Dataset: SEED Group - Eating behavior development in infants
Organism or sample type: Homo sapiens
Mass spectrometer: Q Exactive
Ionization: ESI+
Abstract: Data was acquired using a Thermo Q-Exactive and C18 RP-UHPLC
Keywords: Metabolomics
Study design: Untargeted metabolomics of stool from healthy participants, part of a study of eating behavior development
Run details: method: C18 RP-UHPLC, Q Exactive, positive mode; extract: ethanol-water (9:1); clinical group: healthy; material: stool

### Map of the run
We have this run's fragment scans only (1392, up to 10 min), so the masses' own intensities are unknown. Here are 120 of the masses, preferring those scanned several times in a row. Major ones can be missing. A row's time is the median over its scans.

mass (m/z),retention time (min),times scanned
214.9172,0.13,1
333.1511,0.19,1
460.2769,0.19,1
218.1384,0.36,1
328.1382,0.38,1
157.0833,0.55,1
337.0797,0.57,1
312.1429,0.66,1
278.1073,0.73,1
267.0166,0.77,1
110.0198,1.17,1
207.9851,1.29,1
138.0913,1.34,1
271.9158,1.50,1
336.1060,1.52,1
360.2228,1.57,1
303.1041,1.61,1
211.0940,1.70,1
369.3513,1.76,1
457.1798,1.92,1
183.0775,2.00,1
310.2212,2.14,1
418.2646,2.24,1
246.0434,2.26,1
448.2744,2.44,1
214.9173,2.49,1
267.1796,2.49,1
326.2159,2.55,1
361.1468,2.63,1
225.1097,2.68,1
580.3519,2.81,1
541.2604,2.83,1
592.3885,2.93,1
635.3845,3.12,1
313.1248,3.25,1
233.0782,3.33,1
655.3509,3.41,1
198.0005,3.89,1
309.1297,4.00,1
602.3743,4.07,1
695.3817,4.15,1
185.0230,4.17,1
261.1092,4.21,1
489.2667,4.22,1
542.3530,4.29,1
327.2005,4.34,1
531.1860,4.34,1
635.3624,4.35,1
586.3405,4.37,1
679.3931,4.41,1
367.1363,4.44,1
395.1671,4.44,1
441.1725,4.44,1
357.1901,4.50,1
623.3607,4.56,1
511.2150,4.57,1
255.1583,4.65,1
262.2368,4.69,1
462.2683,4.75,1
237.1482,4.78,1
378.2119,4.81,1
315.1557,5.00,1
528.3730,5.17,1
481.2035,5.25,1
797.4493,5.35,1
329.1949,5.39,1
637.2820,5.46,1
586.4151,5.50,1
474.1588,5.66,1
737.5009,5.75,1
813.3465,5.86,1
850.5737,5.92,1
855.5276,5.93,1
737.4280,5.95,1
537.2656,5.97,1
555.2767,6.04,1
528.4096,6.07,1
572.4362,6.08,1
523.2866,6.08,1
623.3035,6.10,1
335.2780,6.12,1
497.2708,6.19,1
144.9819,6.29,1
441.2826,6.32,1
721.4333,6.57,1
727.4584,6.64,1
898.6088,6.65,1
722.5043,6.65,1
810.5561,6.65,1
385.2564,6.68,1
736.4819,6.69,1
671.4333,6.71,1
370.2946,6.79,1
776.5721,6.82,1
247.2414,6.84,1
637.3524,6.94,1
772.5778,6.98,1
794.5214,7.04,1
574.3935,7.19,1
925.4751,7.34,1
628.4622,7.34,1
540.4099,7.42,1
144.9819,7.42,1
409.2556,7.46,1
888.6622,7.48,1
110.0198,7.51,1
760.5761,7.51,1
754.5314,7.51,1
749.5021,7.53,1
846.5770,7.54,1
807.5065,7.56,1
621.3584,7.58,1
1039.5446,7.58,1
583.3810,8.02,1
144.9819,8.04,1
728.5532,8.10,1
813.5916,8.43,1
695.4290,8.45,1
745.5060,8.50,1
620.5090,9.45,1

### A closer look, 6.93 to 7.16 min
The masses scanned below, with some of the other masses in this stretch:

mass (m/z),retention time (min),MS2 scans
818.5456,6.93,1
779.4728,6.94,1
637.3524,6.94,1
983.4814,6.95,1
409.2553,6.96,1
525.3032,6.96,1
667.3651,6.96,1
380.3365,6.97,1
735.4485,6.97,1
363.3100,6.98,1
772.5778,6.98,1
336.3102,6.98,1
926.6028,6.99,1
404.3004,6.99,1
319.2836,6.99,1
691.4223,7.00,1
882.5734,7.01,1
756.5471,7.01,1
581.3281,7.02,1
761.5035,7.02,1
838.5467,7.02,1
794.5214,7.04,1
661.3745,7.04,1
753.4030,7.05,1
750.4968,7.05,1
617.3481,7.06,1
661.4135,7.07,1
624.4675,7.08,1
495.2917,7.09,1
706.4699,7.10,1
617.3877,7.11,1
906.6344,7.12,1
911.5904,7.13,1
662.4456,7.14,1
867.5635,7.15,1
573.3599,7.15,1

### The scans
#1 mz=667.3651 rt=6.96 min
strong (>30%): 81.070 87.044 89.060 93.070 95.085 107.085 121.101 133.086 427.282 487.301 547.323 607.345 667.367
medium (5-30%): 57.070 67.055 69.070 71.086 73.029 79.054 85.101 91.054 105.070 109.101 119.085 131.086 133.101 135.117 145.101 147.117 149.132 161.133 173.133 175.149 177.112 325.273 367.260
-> Neutral losses: C2H4O2 to 607.345, C6H12O6 to 487.301. By mass alone: 173.133 C13H17+, 161.133 C12H17+, 149.132 C11H17+, 147.117 C11H15+, 145.101 C11H13+, 135.117 C10H15+, 131.086 C10H11+, 121.101 C9H13+, 119.085 C9H11+, 109.101 C8H13+, 107.085 C8H11+, 105.070 C8H9+, 95.085 C7H11+, 93.070 C7H9+, 91.054 C7H7+, 89.060 C4H9O2+, 87.044 C4H7O2+, 85.101 C6H13+, 81.070 C6H9+, 79.054 C6H7+, 73.029 C3H5O2+, 71.086 C5H11+, 69.070 C5H9+, 67.055 C5H7+, 57.070 C4H9+. Possible markers: 91.054 (benzyl or tropylium), 89.060 (polyethylene glycol unit). Tentative formulas, best first: C33H56NaO12+, score 0.27.

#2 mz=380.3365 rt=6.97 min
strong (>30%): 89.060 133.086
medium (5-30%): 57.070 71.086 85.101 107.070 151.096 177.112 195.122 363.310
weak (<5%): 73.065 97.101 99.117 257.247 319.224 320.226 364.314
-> [M+NH4]+ of C20H42O5; probably 3,6,9,12-Tetraoxatetracosan-1-ol, CCCCCCCCCCCCOCCOCCOCCOCCO or a near isomer. Estimated probability 0.80. Likely class: Organooxygen compounds.
Assigned peaks: 57.070 = C4H9+; 71.086 = C5H11+; 85.101 = C6H13+; 107.070 = C4H11O3+; 151.096 = C6H15O4+; 195.122 = C8H19O5+; 363.310 = C20H43O5+ loss of NH3

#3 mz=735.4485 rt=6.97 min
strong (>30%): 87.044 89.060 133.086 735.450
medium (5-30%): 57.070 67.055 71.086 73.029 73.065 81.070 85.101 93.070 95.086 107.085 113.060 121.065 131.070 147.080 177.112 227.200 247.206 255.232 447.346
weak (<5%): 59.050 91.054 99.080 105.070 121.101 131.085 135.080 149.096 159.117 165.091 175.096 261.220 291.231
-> Tentative composition C35H68NaO14+. This ion alone may not settle the call. Estimated probability 0.72.
Assigned peaks: 57.070 = C4H9+; 59.050 = C3H7O+; 67.055 = C5H7+; 71.086 = C5H11+; 73.029 = C3H5O2+; 73.065 = C4H9O+; 81.070 = C6H9+; 85.101 = C6H13+; 87.044 = C4H7O2+; 89.060 = C4H9O2+; 91.054 = C7H7+; 93.070 = C7H9+; 95.086 = C7H11+; 99.080 = C6H11O+; 107.085 = C8H11+; 113.060 = C6H9O2+; 121.065 = C8H9O+; 131.070 = C6H11O3+; 131.085 = C10H11+; 147.080 = C10H11O+; 175.096 = C8H15O4+; 177.112 = C8H17O4+; 227.200 = C14H27O2+; 247.206 = C17H27O+; 255.232 = C16H31O2+; 291.231 = C19H31O2+; 447.346 = C26H48NaO4+; 735.450 = precursor

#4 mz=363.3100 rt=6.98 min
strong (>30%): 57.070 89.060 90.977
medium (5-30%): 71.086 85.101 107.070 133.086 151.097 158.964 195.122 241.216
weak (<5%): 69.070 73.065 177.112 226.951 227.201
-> Elutes with scan 2, and together they fit one molecule, C20H42O5, as [M+NH4]+ there and [M+H]+ here. Tentatively 3,6,9,12-Tetraoxatetracosan-1-ol, CCCCCCCCCCCCOCCOCCOCCOCCO or a related isomer (C20H42O5, [M+H]+). Estimated probability 0.59. Likely class: Organooxygen compounds.
Assigned peaks: 57.070 = C4H9+; 71.086 = C5H11+; 85.101 = C6H13+; 107.070 = C4H11O3+; 151.097 = C6H15O4+; 195.122 = C8H19O5+

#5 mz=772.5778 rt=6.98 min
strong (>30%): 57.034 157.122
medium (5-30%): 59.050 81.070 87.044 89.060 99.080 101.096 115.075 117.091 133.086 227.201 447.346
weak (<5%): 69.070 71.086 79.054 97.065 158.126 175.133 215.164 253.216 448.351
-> Ion C39H82NO13+, likely [M+NH4]+ of C39H78O13; structure open. Estimated probability 0.80.
Candidates for C39H78O13 [M+NH4]+, with the chance of each: C=CCOCC(C)OCC(C)OCC(C)OCC(C)OCC(C)OCC(C)OCC(C)OCC(C)OCC(C)OCC(C)OCC(C)OCC(C)O (in silico), p=0.13; C=CCOC(C)COC(C)COC(C)COC(C)COC(C)COC(C)COC(C)COC(C)COC(C)COC(C)COC(C)COC(C)CO (in silico), p=0.06; not listed, p=0.81
Assigned peaks: 57.034 = C3H5O+; 59.050 = C3H7O+; 81.070 = C6H9+; 87.044 = C4H7O2+; 89.060 = C4H9O2+; 99.080 = C6H11O+; 101.096 = C6H13O+; 115.075 = C6H11O2+; 117.091 = C6H13O2+; 157.122 = C9H17O2+; 227.201 = C14H27O2+

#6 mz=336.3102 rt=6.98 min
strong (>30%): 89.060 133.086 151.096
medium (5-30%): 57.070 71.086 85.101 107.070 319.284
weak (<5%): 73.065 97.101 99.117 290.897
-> [M+NH4]+ of C18H38O4; probably Triethylene Glycol Monododecyl Ether, CCCCCCCCCCCCOCCOCCOCCO or a near isomer. Estimated probability 0.70. Likely class: Organooxygen compounds.
Assigned peaks: 57.070 = C4H9+; 71.086 = C5H11+; 85.101 = C6H13+; 107.070 = C4H11O3+; 151.096 = C6H15O4+; 319.284 = C18H39O4+ loss of NH3

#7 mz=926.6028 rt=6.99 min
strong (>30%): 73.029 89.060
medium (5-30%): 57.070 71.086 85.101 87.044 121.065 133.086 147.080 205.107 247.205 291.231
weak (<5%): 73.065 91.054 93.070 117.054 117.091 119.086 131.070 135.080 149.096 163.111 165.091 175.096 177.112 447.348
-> By mass alone: 121.065 C8H9O+, 89.060 C4H9O2+, 87.044 C4H7O2+, 85.101 C6H13+, 73.029 C3H5O2+, 71.086 C5H11+, 57.070 C4H9+. Possible markers: 89.060 (polyethylene glycol unit).

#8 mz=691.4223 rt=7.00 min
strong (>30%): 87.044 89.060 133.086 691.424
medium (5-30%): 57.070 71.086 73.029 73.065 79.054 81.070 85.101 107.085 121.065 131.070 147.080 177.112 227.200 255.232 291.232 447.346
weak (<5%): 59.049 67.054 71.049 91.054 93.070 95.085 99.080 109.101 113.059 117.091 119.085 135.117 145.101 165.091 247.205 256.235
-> Tentative composition C33H64NaO13+. This ion alone may not settle the call. Estimated probability 0.67.
Assigned peaks: 57.070 = C4H9+; 59.049 = C3H7O+; 67.054 = C5H7+; 71.049 = C4H7O+; 71.086 = C5H11+; 73.029 = C3H5O2+; 73.065 = C4H9O+; 79.054 = C6H7+; 81.070 = C6H9+; 85.101 = C6H13+; 87.044 = C4H7O2+; 89.060 = C4H9O2+; 91.054 = C7H7+; 93.070 = C7H9+; 95.085 = C7H11+; 107.085 = C8H11+; 109.101 = C8H13+; 113.059 = C6H9O2+; 117.091 = C6H13O2+; 119.085 = C9H11+; 121.065 = C8H9O+; 131.070 = C6H11O3+; 135.117 = C10H15+; 145.101 = C11H13+; 147.080 = C10H11O+; 165.091 = C10H13O2+; 177.112 = C8H17O4+; 227.200 = C14H27O2+; 247.205 = C17H27O+; 255.232 = C16H31O2+; 291.232 = C19H31O2+; 691.424 = precursor

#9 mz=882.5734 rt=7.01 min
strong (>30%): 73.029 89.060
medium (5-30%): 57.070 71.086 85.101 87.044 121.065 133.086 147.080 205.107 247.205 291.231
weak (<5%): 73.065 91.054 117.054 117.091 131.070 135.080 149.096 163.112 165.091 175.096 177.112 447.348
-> By mass alone: 121.065 C8H9O+, 89.060 C4H9O2+, 87.044 C4H7O2+, 85.101 C6H13+, 73.029 C3H5O2+, 71.086 C5H11+, 57.070 C4H9+. Possible markers: 89.060 (polyethylene glycol unit).

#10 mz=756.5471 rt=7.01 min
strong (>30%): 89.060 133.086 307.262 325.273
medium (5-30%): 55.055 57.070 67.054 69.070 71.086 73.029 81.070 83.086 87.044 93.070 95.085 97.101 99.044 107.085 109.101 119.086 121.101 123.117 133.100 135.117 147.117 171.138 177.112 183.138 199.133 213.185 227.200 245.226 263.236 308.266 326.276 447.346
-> Tentative composition C38H78NO13+. Estimated probability 0.53.
Candidates for C38H74O13 [M+NH4]+, with the chance of each: CCCCCCC(O)CC=CCCCCCCCC(=O)OCCOCCOCCOCCOCCOCCOCCOCCOCCOCCO (in silico), p=0.11; not listed, p=0.89
Assigned peaks: 55.055 = C4H7+; 57.070 = C4H9+; 67.054 = C5H7+; 69.070 = C5H9+; 71.086 = C5H11+; 73.029 = C3H5O2+; 81.070 = C6H9+; 83.086 = C6H11+; 87.044 = C4H7O2+; 89.060 = C4H9O2+; 93.070 = C7H9+; 95.085 = C7H11+; 97.101 = C7H13+; 99.044 = C5H7O2+; 107.085 = C8H11+; 109.101 = C8H13+; 119.086 = C9H11+; 121.101 = C9H13+; 123.117 = C9H15+; 135.117 = C10H15+; 147.117 = C11H15+; 171.138 = C10H19O2+; 177.112 = C8H17O4+; 183.138 = C11H19O2+; 199.133 = C11H19O3+; 213.185 = C13H25O2+; 227.200 = C14H27O2+; 245.226 = C18H29+; 263.236 = C18H31O+; 307.262 = C20H35O2+; 325.273 = C20H37O3+

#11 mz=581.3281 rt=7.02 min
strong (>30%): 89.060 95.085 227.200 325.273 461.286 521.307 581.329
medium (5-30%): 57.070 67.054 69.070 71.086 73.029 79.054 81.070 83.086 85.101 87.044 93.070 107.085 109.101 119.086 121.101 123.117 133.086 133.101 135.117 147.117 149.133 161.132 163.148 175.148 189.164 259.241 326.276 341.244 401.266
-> Tentative composition C29H50NaO10+. This ion alone may not settle the call. Estimated probability 0.69.
Assigned peaks: 57.070 = C4H9+; 67.054 = C5H7+; 69.070 = C5H9+; 71.086 = C5H11+; 73.029 = C3H5O2+; 79.054 = C6H7+; 81.070 = C6H9+; 83.086 = C6H11+; 85.101 = C6H13+; 87.044 = C4H7O2+; 89.060 = C4H9O2+; 93.070 = C7H9+; 95.085 = C7H11+; 107.085 = C8H11+; 109.101 = C8H13+; 119.086 = C9H11+; 121.101 = C9H13+; 123.117 = C9H15+; 135.117 = C10H15+; 147.117 = C11H15+; 149.133 = C11H17+; 161.132 = C12H17+; 163.148 = C12H19+; 175.148 = C13H19+; 189.164 = C14H21+; 227.200 = C14H27O2+; 259.241 = C19H31+; 325.273 = C20H37O3+; 341.244 = C21H34NaO2+; 401.266 = C23H38NaO4+; 461.286 = C25H42NaO6+; 521.307 = C27H46NaO8+ loss of C2H4O2; 581.329 = precursor

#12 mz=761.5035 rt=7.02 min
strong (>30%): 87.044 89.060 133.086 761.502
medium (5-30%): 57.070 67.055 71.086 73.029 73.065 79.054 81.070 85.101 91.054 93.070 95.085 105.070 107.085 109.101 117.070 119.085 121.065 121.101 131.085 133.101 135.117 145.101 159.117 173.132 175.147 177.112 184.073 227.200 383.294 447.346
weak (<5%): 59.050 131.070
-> By mass alone: 173.132 C13H17+, 159.117 C12H15+, 145.101 C11H13+, 135.117 C10H15+, 131.085 C10H11+, 131.070 C6H11O3+, 121.101 C9H13+, 121.065 C8H9O+, 119.085 C9H11+, 117.070 C9H9+, 109.101 C8H13+, 107.085 C8H11+, 105.070 C8H9+, 95.085 C7H11+, 93.070 C7H9+, 91.054 C7H7+, 89.060 C4H9O2+, 87.044 C4H7O2+, 85.101 C6H13+, 81.070 C6H9+, 79.054 C6H7+, 73.065 C4H9O+, 73.029 C3H5O2+, 71.086 C5H11+, 67.055 C5H7+, 59.050 C3H7O+, 57.070 C4H9+. Possible markers: 91.054 (benzyl or tropylium), 89.060 (polyethylene glycol unit).

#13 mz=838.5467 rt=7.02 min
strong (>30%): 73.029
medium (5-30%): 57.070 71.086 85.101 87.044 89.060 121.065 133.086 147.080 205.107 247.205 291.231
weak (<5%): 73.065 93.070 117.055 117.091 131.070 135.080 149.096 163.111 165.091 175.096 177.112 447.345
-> Ion C42H80NO15+, likely [M+NH4]+ of C42H76O15; structure open. Estimated probability 0.84.
Candidates for C42H76O15 [M+NH4]+, with the chance of each: CCCCCCCCCc1ccc(OCCOCCOCCOCCOCCOCCOCCOCCOCCOCCOCCOCCOCCC(=O)O)cc1, p=0.20; CCCCCCCCCc1ccc(OCCOCCOCCOCCOCCOCCOCCOCCOCCOCCOCCOCCOCCOC=O)cc1 (in silico), p=0.13; CCCCCCCCCc1ccc(OCCOCCOCCOCCOCCOCCOCCOCCOCCOCCOCCOCCOCC(=O)OC)cc1, p=0.05; not listed, p=0.62
Assigned peaks: 57.070 = C4H9+; 71.086 = C5H11+; 73.029 = C3H5O2+; 85.101 = C6H13+; 87.044 = C4H7O2+; 89.060 = C4H9O2+; 121.065 = C8H9O+; 131.070 = C6H11O3+; 147.080 = C10H11O+; 205.107 = C9H17O5+; 247.205 = C17H27O+; 291.231 = C19H31O2+

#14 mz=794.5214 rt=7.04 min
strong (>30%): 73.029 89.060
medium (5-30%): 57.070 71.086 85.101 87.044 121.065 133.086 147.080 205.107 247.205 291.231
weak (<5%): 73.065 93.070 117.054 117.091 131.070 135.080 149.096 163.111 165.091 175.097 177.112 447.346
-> Ion C40H76NO14+, likely [M+NH4]+ of C40H72O14; structure open. Estimated probability 0.79.
Candidates for C40H72O14 [M+NH4]+, with the chance of each: CCCCCCCCCc1ccc(OCCOCCOCCOCCOCCOCCOCCOCCOCCOCCOCCOCC(=O)OC)cc1, p=0.12; CCCCCCCCCc1ccc(OCCOCCOCCOCCOCCOCCOCCOCCOCCOCCOCCOCCC(=O)O)cc1, p=0.10; CCCCCCCCCc1ccc(OCCOCCOCCOCCOCCOCCOCCOCCOCCOCCOCCOCCOC=O)cc1 (in silico), p=0.06; not listed, p=0.72
Assigned peaks: 57.070 = C4H9+; 71.086 = C5H11+; 73.029 = C3H5O2+; 85.101 = C6H13+; 87.044 = C4H7O2+; 89.060 = C4H9O2+; 121.065 = C8H9O+; 131.070 = C6H11O3+; 147.080 = C10H11O+; 165.091 = C10H13O2+; 205.107 = C9H17O5+; 247.205 = C17H27O+; 291.231 = C19H31O2+

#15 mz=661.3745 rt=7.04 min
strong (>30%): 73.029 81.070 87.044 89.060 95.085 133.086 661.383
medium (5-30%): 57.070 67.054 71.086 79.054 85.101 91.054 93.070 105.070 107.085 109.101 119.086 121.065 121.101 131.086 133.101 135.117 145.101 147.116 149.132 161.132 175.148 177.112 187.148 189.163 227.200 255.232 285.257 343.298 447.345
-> By mass alone: 161.132 C12H17+, 149.132 C11H17+, 147.116 C11H15+, 145.101 C11H13+, 135.117 C10H15+, 131.086 C10H11+, 121.101 C9H13+, 121.065 C8H9O+, 119.086 C9H11+, 109.101 C8H13+, 107.085 C8H11+, 105.070 C8H9+, 95.085 C7H11+, 93.070 C7H9+, 91.054 C7H7+, 89.060 C4H9O2+, 87.044 C4H7O2+, 85.101 C6H13+, 81.070 C6H9+, 79.054 C6H7+, 73.029 C3H5O2+, 71.086 C5H11+, 67.054 C5H7+, 57.070 C4H9+. Possible markers: 89.060 (polyethylene glycol unit). Tentative formulas, best first: C28H57N2O15+, score 0.15; C40H53O8+, score 0.13.

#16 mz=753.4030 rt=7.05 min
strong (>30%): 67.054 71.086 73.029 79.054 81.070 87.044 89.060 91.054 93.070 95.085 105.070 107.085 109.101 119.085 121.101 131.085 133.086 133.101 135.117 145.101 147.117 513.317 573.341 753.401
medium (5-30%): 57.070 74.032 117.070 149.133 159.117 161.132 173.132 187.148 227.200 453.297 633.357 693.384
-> Neutral losses: C2H4O2 to 693.384, C6H12O6 to 573.341. By mass alone: 173.132 C13H17+, 161.132 C12H17+, 159.117 C12H15+, 149.133 C11H17+, 147.117 C11H15+, 145.101 C11H13+, 135.117 C10H15+, 131.085 C10H11+, 121.101 C9H13+, 119.085 C9H11+, 117.070 C9H9+, 109.101 C8H13+, 107.085 C8H11+, 105.070 C8H9+, 95.085 C7H11+, 93.070 C7H9+, 91.054 C7H7+, 89.060 C4H9O2+, 87.044 C4H7O2+, 81.070 C6H9+, 79.054 C6H7+, 73.029 C3H5O2+, 71.086 C5H11+, 67.054 C5H7+, 57.070 C4H9+. Possible markers: 91.054 (benzyl or tropylium), 89.060 (polyethylene glycol unit). Tentative formulas, best first: C39H61O14+, score 0.40.

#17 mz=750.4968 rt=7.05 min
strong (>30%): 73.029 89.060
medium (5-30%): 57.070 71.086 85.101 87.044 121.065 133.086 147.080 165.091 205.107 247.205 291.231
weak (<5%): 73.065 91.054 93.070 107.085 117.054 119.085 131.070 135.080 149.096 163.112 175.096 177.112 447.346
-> Ion C38H72NO13+, likely [M+NH4]+ of C38H68O13; structure open. Estimated probability 0.83. Likely class: Phenol ethers.
Candidates for C38H68O13 [M+NH4]+, with the chance of each: CCCCCCCCCc1ccc(OCCOCCOCCOCCOCCOCCOCCOCCOCCOCCOCCC(=O)O)cc1, p=0.13; CCCCCCCCCc1ccc(OCCOCCOCCOCCOCCOCCOCCOCCOCCOCCOCC(=O)OC)cc1, p=0.10; CCCCCCCCCc1ccc(OCCOCCOCCOCCOCCOCCOCCOCCOCCOCCOCCOC=O)cc1 (in silico), p=0.10; not listed, p=0.67
Assigned peaks: 57.070 = C4H9+; 71.086 = C5H11+; 73.029 = C3H5O2+; 85.101 = C6H13+; 87.044 = C4H7O2+; 89.060 = C4H9O2+; 121.065 = C8H9O+; 131.070 = C6H11O3+; 147.080 = C10H11O+; 165.091 = C10H13O2+; 177.112 = C8H17O4+; 205.107 = C9H17O5+; 247.205 = C17H27O+; 291.231 = C19H31O2+

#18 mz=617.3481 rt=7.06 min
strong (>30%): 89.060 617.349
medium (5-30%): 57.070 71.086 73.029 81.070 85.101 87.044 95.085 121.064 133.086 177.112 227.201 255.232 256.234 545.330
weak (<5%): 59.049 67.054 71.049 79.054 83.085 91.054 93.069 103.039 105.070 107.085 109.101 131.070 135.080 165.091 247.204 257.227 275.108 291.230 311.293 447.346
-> By mass alone: 109.101 C8H13+, 105.070 C8H9+, 103.039 C4H7O3+, 95.085 C7H11+, 89.060 C4H9O2+, 87.044 C4H7O2+, 85.101 C6H13+, 83.085 C6H11+, 81.070 C6H9+, 73.029 C3H5O2+, 71.086 C5H11+, 67.054 C5H7+, 59.049 C3H7O+, 57.070 C4H9+. Possible markers: 89.060 (polyethylene glycol unit). Tentative formulas, best first: C26H53N2O14+, score 0.12.

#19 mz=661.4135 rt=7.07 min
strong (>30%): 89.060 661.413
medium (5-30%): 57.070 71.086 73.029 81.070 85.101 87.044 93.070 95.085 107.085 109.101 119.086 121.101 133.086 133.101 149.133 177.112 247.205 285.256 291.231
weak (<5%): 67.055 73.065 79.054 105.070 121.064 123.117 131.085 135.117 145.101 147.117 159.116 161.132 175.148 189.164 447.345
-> Tentative composition C32H62NaO12+. This ion alone may not settle the call. Estimated probability 0.65.
Assigned peaks: 57.070 = C4H9+; 67.055 = C5H7+; 71.086 = C5H11+; 73.029 = C3H5O2+; 73.065 = C4H9O+; 79.054 = C6H7+; 81.070 = C6H9+; 85.101 = C6H13+; 87.044 = C4H7O2+; 89.060 = C4H9O2+; 93.070 = C7H9+; 95.085 = C7H11+; 105.070 = C8H9+; 107.085 = C8H11+; 109.101 = C8H13+; 119.086 = C9H11+; 121.064 = C8H9O+; 121.101 = C9H13+; 123.117 = C9H15+; 131.085 = C10H11+; 135.117 = C10H15+; 145.101 = C11H13+; 147.117 = C11H15+; 149.133 = C11H17+; 159.116 = C12H15+; 161.132 = C12H17+; 175.148 = C13H19+; 177.112 = C8H17O4+; 189.164 = C14H21+; 247.205 = C17H27O+; 285.256 = C21H33+; 291.231 = C19H31O2+; 447.345 = C26H48NaO4+; 661.413 = precursor

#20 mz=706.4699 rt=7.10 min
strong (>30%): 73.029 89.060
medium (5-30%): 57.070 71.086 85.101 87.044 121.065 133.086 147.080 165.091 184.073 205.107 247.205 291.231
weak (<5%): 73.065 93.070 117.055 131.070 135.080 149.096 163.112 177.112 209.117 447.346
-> Ion C36H68NO12+, likely [M+NH4]+ of C36H64O12; structure open. This scan alone may not settle the call. Estimated probability 0.79.
Candidates for C36H64O12 [M+NH4]+, with the chance of each: CCCCCCCCCc1ccc(OCCOCCOCCOCCOCCOCCOCCOCCOCCOCCOC=O)cc1 (in silico), p=0.11; CCCCCCCCCc1ccc(OCCOCCOCCOCCOCCOCCOCCOCCOCCOCC(=O)OC)cc1, p=0.06; CCCCCCCCCc1ccc(OCCOCCOCCOCCOCCOCCOCCOCCOCCOCCC(=O)O)cc1, p=0.05; not listed, p=0.78
Assigned peaks: 57.070 = C4H9+; 71.086 = C5H11+; 73.029 = C3H5O2+; 85.101 = C6H13+; 87.044 = C4H7O2+; 89.060 = C4H9O2+; 121.065 = C8H9O+; 147.080 = C10H11O+; 165.091 = C10H13O2+; 177.112 = C8H17O4+; 205.107 = C9H17O5+; 247.205 = C17H27O+; 291.231 = C19H31O2+

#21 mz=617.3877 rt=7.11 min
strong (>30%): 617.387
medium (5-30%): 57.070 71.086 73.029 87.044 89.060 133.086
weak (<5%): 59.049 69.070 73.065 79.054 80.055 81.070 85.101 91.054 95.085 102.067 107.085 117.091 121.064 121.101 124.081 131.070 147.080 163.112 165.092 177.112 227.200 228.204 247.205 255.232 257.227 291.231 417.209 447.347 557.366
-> Ion C30H58NaO11+, likely [M+Na]+ of C30H58O11; structure open. Estimated probability 0.81.
Candidates for C30H58O11 [M+Na]+, with the chance of each: CCCCCCCCCCCC(=O)OCCOCCOCCOCCOCCOCCOCCOCCOC(C)=O, p=0.26; not listed, p=0.74
Assigned peaks: 57.070 = C4H9+; 59.049 = C3H7O+; 69.070 = C5H9+; 71.086 = C5H11+; 73.029 = C3H5O2+; 73.065 = C4H9O+; 79.054 = C6H7+; 81.070 = C6H9+; 85.101 = C6H13+; 87.044 = C4H7O2+; 89.060 = C4H9O2+; 91.054 = C7H7+; 95.085 = C7H11+; 107.085 = C8H11+; 117.091 = C6H13O2+; 121.064 = C8H9O+; 131.070 = C6H11O3+; 147.080 = C10H11O+; 165.092 = C10H13O2+; 177.112 = C8H17O4+; 227.200 = C14H27O2+; 247.205 = C17H27O+; 255.232 = C16H31O2+; 291.231 = C19H31O2+; 417.209 = C18H34NaO9+; 447.347 = C28H47O4+; 557.366 = C28H54NaO9+ loss of C2H4O2; 617.387 = precursor

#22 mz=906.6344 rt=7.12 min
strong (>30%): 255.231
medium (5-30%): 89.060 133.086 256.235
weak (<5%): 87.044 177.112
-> [M+NH4]+ of C44H88O17; probably CCCCCCCCCCCCCC(=O)OCCOCCOCCOCCOCCOCCOCCOCCOCCOCCOCCOCCOCCOCCOCCO or a near isomer. Estimated probability 0.77. Likely class: Fatty Acyls.
Assigned peaks: 87.044 = C4H7O2+; 89.060 = C4H9O2+; 255.231 = C16H31O2+

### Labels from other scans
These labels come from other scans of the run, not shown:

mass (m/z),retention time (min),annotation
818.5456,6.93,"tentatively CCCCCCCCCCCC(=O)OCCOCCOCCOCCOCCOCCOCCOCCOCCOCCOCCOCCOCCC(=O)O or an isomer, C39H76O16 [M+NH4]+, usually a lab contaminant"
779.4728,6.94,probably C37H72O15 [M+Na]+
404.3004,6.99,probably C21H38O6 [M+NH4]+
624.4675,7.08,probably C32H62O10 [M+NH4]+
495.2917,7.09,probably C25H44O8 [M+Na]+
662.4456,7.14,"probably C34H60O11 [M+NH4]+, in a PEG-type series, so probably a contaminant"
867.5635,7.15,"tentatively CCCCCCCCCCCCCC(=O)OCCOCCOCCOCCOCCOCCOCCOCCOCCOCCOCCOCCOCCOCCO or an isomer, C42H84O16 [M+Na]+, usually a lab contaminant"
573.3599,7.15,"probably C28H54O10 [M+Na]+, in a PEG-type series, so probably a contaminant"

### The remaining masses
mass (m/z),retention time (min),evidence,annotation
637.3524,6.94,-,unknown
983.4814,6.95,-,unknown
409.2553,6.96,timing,probably [M+Na]+ of the molecule that gives 404.3004 (C21H38O6)
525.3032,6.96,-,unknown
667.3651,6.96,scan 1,unknown
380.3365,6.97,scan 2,"likely 3,6,9,12-Tetraoxatetracosan-1-ol or an isomer, C20H42O5 [M+NH4]+, usually a lab contaminant"
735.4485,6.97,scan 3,tentatively C35H68NaO14+
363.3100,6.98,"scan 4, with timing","probably [M+H]+ of the molecule that gives 380.3365 (likely 3,6,9,12-Tetraoxatetracosan-1-ol or an isomer), usually a lab contaminant"
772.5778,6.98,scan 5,probably C39H78O13 [M+NH4]+
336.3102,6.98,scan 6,"likely Triethylene Glycol Monododecyl Ether or an isomer, C18H38O4 [M+NH4]+, usually a lab contaminant"
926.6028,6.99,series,"likely a PEG-type polymer or detergent, in a series with steps of C2H4O"
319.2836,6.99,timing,"probably [M+H]+ of the molecule that gives 336.3102 (likely Triethylene Glycol Monododecyl Ether or an isomer), usually a lab contaminant"
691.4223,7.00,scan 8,tentatively C33H64NaO13+
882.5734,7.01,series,"likely a PEG-type polymer or detergent, in a series with steps of C2H4O"
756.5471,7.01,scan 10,tentatively C38H78NO13+
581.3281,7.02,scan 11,tentatively C29H50NaO10+
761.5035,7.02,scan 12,unknown
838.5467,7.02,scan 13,"probably C42H76O15 [M+NH4]+, in a PEG-type series, so probably a contaminant"
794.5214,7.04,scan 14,"probably C40H72O14 [M+NH4]+, in a PEG-type series, so probably a contaminant"
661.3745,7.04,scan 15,unknown
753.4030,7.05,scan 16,unknown
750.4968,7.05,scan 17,"probably C38H68O13 [M+NH4]+, in a PEG-type series, so probably a contaminant"
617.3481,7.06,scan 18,unknown
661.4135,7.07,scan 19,"tentatively C32H62NaO12+, in a PEG-type series, so probably a contaminant"
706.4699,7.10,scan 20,"probably C36H64O12 [M+NH4]+, in a PEG-type series, so probably a contaminant"
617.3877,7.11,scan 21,"probably C30H58O11 [M+Na]+, in a PEG-type series, so probably a contaminant"
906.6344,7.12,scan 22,"likely CCCCCCCCCCCCCC(=O)OCCOCCOCCOCCOCCOCCOCCOCCOCCOCCOCCOCCOCCOCCOCCO or an isomer, C44H88O17 [M+NH4]+, usually a lab contaminant"
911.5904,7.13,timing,"probably [M+Na]+ of the molecule that gives 906.6344 (C44H88O17), usually a lab contaminant"

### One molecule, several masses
- At 6.97 min, 2 masses probably come from one molecule, likely 3,6,9,12-Tetraoxatetracosan-1-ol or an isomer (C20H42O5), usually a lab contaminant: 380.3365 [M+NH4]+ and 363.3100 [M+H]+.
- At 6.98 min, 2 masses probably come from one molecule, likely Triethylene Glycol Monododecyl Ether or an isomer (C18H38O4), usually a lab contaminant: 336.3102 [M+NH4]+ and 319.2836 [M+H]+.
- At 6.99 min, 2 masses probably come from one molecule, C21H38O6: 404.3004 [M+NH4]+ and 409.2553 [M+Na]+.
- At 7.12 min, 2 masses probably come from one molecule, likely CCCCCCCCCCCCCC(=O)OCCOCCOCCOCCOCCOCCOCCOCCOCCOCCOCCOCCOCCOCCOCCO or an isomer (C44H88O17), usually a lab contaminant: 906.6344 [M+NH4]+ and 911.5904 [M+Na]+.